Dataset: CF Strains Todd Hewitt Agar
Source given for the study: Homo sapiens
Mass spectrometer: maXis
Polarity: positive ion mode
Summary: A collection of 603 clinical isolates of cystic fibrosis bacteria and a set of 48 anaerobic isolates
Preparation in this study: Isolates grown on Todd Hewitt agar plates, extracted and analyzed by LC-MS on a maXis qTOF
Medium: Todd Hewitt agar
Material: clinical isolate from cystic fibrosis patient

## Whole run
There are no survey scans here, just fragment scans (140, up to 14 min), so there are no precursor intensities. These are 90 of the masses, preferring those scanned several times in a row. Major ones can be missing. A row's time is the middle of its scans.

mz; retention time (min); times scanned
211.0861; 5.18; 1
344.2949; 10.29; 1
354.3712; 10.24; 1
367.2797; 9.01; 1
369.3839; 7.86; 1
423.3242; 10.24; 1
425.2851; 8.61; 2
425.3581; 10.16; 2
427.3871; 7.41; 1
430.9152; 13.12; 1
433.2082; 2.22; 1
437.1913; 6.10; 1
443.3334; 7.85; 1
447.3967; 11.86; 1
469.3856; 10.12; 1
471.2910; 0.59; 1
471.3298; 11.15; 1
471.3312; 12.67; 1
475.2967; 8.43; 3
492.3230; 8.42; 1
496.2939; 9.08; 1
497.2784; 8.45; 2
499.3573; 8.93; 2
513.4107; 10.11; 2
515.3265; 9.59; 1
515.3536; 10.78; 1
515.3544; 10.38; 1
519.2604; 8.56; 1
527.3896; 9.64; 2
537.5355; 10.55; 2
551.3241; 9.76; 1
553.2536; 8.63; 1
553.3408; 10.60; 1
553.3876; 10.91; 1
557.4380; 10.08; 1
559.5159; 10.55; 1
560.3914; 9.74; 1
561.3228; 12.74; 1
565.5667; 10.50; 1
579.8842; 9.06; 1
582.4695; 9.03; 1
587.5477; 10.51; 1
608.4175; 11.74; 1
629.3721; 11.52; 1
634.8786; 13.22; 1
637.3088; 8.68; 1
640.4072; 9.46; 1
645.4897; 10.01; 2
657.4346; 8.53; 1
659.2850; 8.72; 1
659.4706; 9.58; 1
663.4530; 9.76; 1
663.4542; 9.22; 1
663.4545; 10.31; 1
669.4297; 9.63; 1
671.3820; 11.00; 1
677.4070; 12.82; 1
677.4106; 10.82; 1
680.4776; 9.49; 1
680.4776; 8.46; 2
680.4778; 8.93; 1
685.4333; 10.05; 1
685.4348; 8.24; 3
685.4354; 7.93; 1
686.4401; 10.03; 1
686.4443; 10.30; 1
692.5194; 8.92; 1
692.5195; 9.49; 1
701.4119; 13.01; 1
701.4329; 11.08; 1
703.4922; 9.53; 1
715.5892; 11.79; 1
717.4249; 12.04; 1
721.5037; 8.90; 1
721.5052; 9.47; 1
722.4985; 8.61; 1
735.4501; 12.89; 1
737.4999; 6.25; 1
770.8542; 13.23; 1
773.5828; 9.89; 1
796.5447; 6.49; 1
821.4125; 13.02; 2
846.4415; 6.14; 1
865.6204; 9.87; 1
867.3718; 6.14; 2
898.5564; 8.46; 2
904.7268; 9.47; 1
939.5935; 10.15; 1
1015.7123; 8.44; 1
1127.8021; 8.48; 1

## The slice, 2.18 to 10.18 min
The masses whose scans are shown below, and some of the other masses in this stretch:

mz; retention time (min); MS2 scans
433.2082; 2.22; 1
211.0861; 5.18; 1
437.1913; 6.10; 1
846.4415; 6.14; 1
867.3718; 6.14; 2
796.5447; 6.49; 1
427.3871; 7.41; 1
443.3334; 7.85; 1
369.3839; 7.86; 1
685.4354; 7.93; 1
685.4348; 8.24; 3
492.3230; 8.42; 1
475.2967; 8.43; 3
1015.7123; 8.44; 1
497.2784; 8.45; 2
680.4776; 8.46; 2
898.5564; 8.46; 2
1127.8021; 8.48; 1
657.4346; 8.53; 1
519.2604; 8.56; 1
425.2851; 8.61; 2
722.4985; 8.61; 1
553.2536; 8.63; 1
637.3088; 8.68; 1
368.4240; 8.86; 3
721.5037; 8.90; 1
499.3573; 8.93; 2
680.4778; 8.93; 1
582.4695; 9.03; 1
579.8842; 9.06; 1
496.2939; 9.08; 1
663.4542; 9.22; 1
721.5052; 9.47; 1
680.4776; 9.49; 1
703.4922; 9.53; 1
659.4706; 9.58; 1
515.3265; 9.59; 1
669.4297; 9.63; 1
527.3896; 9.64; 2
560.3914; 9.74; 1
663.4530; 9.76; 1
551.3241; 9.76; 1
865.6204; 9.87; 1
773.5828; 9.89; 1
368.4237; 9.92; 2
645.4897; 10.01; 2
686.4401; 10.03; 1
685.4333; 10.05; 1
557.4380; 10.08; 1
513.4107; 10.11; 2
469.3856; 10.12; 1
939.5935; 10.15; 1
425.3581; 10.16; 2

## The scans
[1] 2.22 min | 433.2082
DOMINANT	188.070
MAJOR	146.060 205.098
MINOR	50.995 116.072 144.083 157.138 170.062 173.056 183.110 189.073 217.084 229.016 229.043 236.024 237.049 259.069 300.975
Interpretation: C21H29N4O6+; most likely C21H28N4O6 as [M+H]+. No structure assigned. (p = 0.85).
Peak formulas, by exact mass: 259.069: C13H11N2O4+ | 237.049: C10H9N2O5+ | 229.043: C8H9N2O6+ | 205.098: C11H13N2O2+ | 188.070: C11H10NO2+ | 173.056: C6H9N2O4+ | 146.060: C9H8NO+
Possible structures for C21H28N4O6 [M+H]+ (probability): CC(C)C(NC(=O)C(N)CCC(=O)NC(Cc1c[nH]c2ccccc12)C(=O)O)C(=O)O (in silico), p=5% | CC(C)C(NC(=O)C(N)CCC(=O)O)C(=O)NC(Cc1c[nH]c2ccccc12)C(=O)O, p=4% | CC(C)(C)OC(=O)NC(CCC(=O)NC(Cc1c[nH]c2ccccc12)C(=O)O)C(N)=O, p=4% | none of these, p=87%

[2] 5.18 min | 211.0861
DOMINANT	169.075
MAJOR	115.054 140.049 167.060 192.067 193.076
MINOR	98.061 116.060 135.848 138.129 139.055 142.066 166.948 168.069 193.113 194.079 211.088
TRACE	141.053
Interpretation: [M+H]+ of C13H10N2O; a weak lead is 1-acetyl beta carboline, CC(=O)c1nccc2c1[nH]c1ccccc12 or something close to it. (p = 0.55).
Peak formulas, by exact mass: 211.088: precursor | 193.076: C13H9N2+ | 169.075: C11H9N2+ | 167.060: C11H7N2+ | 142.066: C10H8N+ | 140.049: C10H6N+ | 139.055: C11H7+ | 115.054: C9H7+
Possible structures for C13H10N2O [M+H]+ (probability): 1-acetyl beta carboline, CC(=O)c1nccc2c1[nH]c1ccccc12, p=46% | 1-(1H-perimidin-2-yl)ethanone, CC(=O)C1=Nc2cccc3cccc(c23)N1, p=6% | 1-(9H-pyrido[3,4-b]indol-4-yl)ethanone, CC(=O)c1cncc2[nH]c3ccccc3c12, p=3% | none of these, p=45%

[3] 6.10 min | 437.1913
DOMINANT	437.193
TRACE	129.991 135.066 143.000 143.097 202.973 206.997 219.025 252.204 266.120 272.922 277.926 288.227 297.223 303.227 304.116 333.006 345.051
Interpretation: Tentative composition C24H30NaO6+. Another ion of the same compound would help confirm this.

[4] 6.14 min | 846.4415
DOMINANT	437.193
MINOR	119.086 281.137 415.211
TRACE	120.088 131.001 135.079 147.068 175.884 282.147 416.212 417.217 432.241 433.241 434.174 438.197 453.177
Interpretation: Tentative composition C48H64NO12+. Another ion of the same compound would help confirm this. (p = 0.70).
Peak formulas, by exact mass: 437.193: C26H29O6+ | 416.212: C16H34NO11+ | 415.211: C24H31O6+ | 282.147: C18H20NO2+ | 281.137: C15H21O5+ | 135.079: C9H11O+ | 119.086: C9H11+

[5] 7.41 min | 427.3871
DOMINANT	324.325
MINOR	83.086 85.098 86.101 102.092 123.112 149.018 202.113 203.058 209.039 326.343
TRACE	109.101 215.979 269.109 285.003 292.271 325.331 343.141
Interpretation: C25H51N2O3+; most likely C25H50N2O3 as [M+H]+. No structure assigned. (p = 0.75). Likely class: Carboxylic acids and derivatives.
Peak formulas, by exact mass: 326.343: C21H44NO+ | 324.325: C21H42NO+ | 109.101: C8H13+ | 102.092: C5H12NO+ | 83.086: C6H11+
Possible structures for C25H50N2O3 [M+H]+ (probability): carboxymethyl-dimethyl-[3-(octadecanoylamino)propyl]azanium, CCCCCCCCCCCCCCCCCC(=O)NCCC[N+](C)(C)CC(=O)[O-], p=42% | CC(C)CCCCCCCCCCCCCCC(=O)NCCC[N+](C)(C)CC(=O)[O-], p=8% | none of these, p=50%

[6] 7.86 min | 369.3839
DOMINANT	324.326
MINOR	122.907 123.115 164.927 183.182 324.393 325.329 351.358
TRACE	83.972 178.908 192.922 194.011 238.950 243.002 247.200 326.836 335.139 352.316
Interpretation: C23H49N2O+; most likely C23H48N2O as [M+H]+. No structure assigned.

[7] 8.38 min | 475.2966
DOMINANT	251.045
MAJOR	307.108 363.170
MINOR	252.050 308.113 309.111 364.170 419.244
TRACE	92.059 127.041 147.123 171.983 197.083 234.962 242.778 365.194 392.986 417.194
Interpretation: Tentative composition C28H44O4P+. (p = 0.81). Likely class: Organic phosphoric acids and derivatives.
Peak formulas, by exact mass: 363.170: C20H28O4P+ | 307.108: C16H20O4P+ | 251.045: C12H12O4P+
Possible structures for C28H43O4P [M+H]+ (probability): CC(C)(C)CC(C)(C)c1ccc(OP(=O)(O)Oc2ccc(C(C)(C)CC(C)(C)C)cc2)cc1, p=19% | bis(4-tert-butylphenyl) 2-ethylhexyl phosphate, CCCCC(CC)COP(=O)(Oc1ccc(C(C)(C)C)cc1)Oc1ccc(C(C)(C)C)cc1, p=18% | bis(2,4-ditert-butylphenyl) hydrogen phosphate, CC(C)(C)c1ccc(OP(=O)(O)Oc2ccc(C(C)(C)C)cc2C(C)(C)C)c(C(C)(C)C)c1, p=4% | none of these, p=59%

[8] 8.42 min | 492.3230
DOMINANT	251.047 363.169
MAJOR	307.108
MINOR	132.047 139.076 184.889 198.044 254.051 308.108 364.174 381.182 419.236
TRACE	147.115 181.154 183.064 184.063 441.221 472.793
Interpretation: Tentative composition C30H42N3O3+.

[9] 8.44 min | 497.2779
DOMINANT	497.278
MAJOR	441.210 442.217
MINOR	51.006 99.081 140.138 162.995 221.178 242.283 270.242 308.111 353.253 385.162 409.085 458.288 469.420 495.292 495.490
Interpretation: Tentative composition C28H43NaO4P+. Another ion of the same compound would help confirm this. Much of the strong signal is not assigned to this ion.

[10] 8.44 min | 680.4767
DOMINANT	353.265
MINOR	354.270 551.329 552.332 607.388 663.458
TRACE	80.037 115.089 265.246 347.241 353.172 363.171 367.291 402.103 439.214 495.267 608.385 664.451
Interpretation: Tentative composition C42H67NO4P+.

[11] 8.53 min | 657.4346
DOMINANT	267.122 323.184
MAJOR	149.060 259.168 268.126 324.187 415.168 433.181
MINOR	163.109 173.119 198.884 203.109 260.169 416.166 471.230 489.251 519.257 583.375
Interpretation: Tentative composition C39H61O8+. A better scan would help confirm this.

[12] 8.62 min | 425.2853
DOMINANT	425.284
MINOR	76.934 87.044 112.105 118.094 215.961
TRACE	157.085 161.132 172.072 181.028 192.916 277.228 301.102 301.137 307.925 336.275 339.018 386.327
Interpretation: Tentative composition C22H42NaO6+. A better scan would help confirm this.

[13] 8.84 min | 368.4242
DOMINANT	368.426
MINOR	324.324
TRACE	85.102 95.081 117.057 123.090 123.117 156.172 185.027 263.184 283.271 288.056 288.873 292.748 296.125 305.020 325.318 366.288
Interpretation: Tentative composition C25H54N+. A better scan would help confirm this.

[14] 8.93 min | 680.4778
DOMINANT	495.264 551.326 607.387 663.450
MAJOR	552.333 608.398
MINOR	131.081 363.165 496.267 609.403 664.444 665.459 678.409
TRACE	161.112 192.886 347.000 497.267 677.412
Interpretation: Tentative composition C42H67NO4P+. (p = 0.57).
Peak formulas, by exact mass: 664.444: C41H63NO4P+ | 663.450: C42H64O4P+ | 607.387: C38H56O4P+ | 551.326: C34H48O4P+ | 495.264: C30H40O4P+

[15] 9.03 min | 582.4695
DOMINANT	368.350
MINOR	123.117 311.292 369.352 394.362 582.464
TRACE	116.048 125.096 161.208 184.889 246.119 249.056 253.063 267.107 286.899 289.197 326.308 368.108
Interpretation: Low-mass fragments fit 125.096 C8H13O+, 123.117 C9H15+.

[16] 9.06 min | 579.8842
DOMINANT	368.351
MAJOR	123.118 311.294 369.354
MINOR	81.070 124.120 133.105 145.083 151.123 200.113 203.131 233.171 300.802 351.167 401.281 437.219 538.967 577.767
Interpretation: Low-mass fragments fit 151.123 C9H15N2+, 81.070 C6H9+.

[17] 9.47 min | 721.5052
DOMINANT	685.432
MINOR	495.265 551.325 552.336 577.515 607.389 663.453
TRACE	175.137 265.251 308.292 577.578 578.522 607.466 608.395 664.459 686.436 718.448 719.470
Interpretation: Tentative composition C44H70N2O4P+. Another ion of the same compound would help confirm this. Much of the strong signal is not assigned to this ion.

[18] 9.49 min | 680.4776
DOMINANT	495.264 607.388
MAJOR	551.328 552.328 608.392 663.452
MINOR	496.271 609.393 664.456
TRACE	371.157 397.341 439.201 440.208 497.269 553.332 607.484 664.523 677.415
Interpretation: [M+NH4]+ of C42H63O4P; probably Tris(2,4-di-tert-butylphenyl)phosphate, CC(C)(C)c1ccc(OP(=O)(Oc2ccc(C(C)(C)C)cc2C(C)(C)C)Oc2ccc(C(C)(C)C)cc2C(C)(C)C)c(C(C)(C)C)c1 or a near isomer. (p = 0.73). Likely class: Organic phosphoric acids and derivatives.
Peak formulas, by exact mass: 663.452: C42H64O4P+ | 607.388: C38H56O4P+ | 551.328: C34H48O4P+ | 495.264: C30H40O4P+ | 439.201: C26H32O4P+
Possible structures for C42H63O4P [M+NH4]+ (probability): Tris(2,4-di-tert-butylphenyl)phosphate, CC(C)(C)c1ccc(OP(=O)(Oc2ccc(C(C)(C)C)cc2C(C)(C)C)Oc2ccc(C(C)(C)C)cc2C(C)(C)C)c(C(C)(C)C)c1, p=37% | none of these, p=63%

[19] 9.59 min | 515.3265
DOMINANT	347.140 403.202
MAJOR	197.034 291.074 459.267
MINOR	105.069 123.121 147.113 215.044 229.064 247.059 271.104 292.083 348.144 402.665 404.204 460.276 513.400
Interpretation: Tentative composition C31H48O4P+. A better scan would help confirm this.

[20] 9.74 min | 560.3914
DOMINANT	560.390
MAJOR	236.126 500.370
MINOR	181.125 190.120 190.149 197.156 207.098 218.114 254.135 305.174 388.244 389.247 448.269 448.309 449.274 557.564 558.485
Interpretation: C31H55NNaO6+; most likely C31H55NO6 as [M+Na]+. No structure assigned. A better scan would help confirm this. (p = 0.78).
Peak formulas, by exact mass: 560.390: precursor | 500.370: C29H51NNaO4+ | 448.269: C23H39NNaO6+ | 388.244: C21H35NNaO4+ | 305.174: C18H25O4+ | 254.135: C11H21NNaO4+ | 218.114: C11H17NNaO2+ | 207.098: C10H16NaO3+ | 190.120: C10H17NNaO+

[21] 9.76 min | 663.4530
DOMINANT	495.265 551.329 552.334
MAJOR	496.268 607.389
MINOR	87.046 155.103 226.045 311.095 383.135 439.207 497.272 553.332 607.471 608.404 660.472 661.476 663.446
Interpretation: [M+H]+ of C42H63O4P; a weak lead is Tris(2,4-di-tert-butylphenyl)phosphate, CC(C)(C)c1ccc(OP(=O)(Oc2ccc(C(C)(C)C)cc2C(C)(C)C)Oc2ccc(C(C)(C)C)cc2C(C)(C)C)c(C(C)(C)C)c1 or something close to it. (p = 0.58). Likely class: Organic phosphoric acids and derivatives.
Peak formulas, by exact mass: 663.446: precursor | 607.389: C38H56O4P+ | 551.329: C34H48O4P+ | 495.265: C30H40O4P+
Possible structures for C42H63O4P [M+H]+ (probability): Tris(2,4-di-tert-butylphenyl)phosphate, CC(C)(C)c1ccc(OP(=O)(Oc2ccc(C(C)(C)C)cc2C(C)(C)C)Oc2ccc(C(C)(C)C)cc2C(C)(C)C)c(C(C)(C)C)c1, p=43% | tris(2,6-ditert-butylphenyl) phosphate, CC(C)(C)c1cccc(C(C)(C)C)c1OP(=O)(Oc1c(C(C)(C)C)cccc1C(C)(C)C)Oc1c(C(C)(C)C)cccc1C(C)(C)C, p=4% | none of these, p=53%

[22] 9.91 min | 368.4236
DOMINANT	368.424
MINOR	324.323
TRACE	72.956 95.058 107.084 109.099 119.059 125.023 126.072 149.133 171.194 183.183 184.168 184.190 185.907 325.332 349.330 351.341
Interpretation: Tentative composition C25H54N+. A better scan would help confirm this.

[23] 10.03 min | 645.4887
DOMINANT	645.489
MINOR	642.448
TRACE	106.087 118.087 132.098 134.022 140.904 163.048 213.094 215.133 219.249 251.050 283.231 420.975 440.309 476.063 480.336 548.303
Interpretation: Tentative composition C34H70NaO9+. Another ion of the same compound would help confirm this.

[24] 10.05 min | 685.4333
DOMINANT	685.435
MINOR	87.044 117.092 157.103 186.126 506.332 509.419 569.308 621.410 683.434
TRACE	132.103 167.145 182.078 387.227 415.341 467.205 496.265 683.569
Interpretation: Tentative composition C42H63NaO4P+. Another ion of the same compound would help confirm this.

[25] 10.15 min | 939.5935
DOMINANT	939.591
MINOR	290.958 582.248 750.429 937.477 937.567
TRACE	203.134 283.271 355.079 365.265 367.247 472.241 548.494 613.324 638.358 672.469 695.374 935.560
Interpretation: Tentatively CC(C)(C)c1cc(CCC(=O)OCC(CO)(COC(=O)CCc2cc(C(C)(C)C)c(O)c(C(C)(C)C)c2)COC(=O)CCc2cc(C(C)(C)C)c(O)c(C(C)(C)C)c2)cc(C(C)(C)C)c1O (C56H84O10, [M+Na]+). Another ion of the same compound would help confirm this. (p = 0.67)

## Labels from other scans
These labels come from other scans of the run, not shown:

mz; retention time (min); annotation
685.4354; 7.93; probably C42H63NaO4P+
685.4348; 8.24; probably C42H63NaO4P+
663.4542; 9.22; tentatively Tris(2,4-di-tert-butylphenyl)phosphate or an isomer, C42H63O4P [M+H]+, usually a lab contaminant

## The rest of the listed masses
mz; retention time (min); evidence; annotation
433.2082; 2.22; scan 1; probably C21H28N4O6 [M+H]+
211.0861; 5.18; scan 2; tentatively 1-acetyl beta carboline or an isomer, C13H10N2O [M+H]+
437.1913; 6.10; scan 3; tentatively C24H30NaO6+
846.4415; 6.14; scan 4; tentatively C48H64NO12+
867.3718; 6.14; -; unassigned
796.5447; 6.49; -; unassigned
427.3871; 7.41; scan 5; probably C25H50N2O3 [M+H]+
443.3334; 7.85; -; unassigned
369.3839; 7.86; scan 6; probably C23H48N2O [M+H]+
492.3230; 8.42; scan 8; tentatively C30H42N3O3+
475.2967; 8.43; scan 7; tentatively C28H44O4P+
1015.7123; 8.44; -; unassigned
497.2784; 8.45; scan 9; tentatively C28H43NaO4P+ (the spectrum may be mixed)
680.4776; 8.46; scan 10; tentatively C42H67NO4P+
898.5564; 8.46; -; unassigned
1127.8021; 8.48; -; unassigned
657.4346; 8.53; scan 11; tentatively C39H61O8+
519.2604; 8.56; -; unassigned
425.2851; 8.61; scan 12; tentatively C22H42NaO6+
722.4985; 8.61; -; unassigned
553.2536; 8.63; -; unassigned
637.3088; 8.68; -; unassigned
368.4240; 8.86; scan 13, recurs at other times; tentatively C25H54N+ (perhaps background, or a peak's tail)
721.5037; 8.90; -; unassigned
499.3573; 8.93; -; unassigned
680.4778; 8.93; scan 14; tentatively C42H67NO4P+
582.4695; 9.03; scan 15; unassigned
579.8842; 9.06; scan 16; unassigned
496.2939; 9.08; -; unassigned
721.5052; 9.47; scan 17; tentatively C44H70N2O4P+ (the spectrum may be mixed)
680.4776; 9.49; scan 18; likely Tris(2,4-di-tert-butylphenyl)phosphate or an isomer, C42H63O4P [M+NH4]+, usually a lab contaminant
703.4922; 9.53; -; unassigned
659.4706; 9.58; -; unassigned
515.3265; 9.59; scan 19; tentatively C31H48O4P+
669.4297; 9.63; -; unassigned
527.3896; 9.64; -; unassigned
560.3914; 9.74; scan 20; probably C31H55NO6 [M+Na]+
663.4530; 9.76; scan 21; tentatively Tris(2,4-di-tert-butylphenyl)phosphate or an isomer, C42H63O4P [M+H]+, usually a lab contaminant
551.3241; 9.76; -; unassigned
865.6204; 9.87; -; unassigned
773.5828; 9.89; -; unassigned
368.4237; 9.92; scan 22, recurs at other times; tentatively C25H54N+ (perhaps background, or a peak's tail)
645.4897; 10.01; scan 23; tentatively C34H70NaO9+
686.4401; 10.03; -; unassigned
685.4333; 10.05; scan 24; tentatively C42H63NaO4P+
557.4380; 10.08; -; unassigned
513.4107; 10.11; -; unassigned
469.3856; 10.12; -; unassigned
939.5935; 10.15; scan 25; tentatively CC(C)(C)c1cc(CCC(=O)OCC(CO)(COC(=O)CCc2cc(C(C)(C)C)c(O)c(C(C)(C)C)c2)COC(=O)CCc2cc(C(C)(C)C)c(O)c(C(C)(C)C)c2)cc(C(C)(C)C)c1O, C56H84O10 [M+Na]+, usually a lab contaminant
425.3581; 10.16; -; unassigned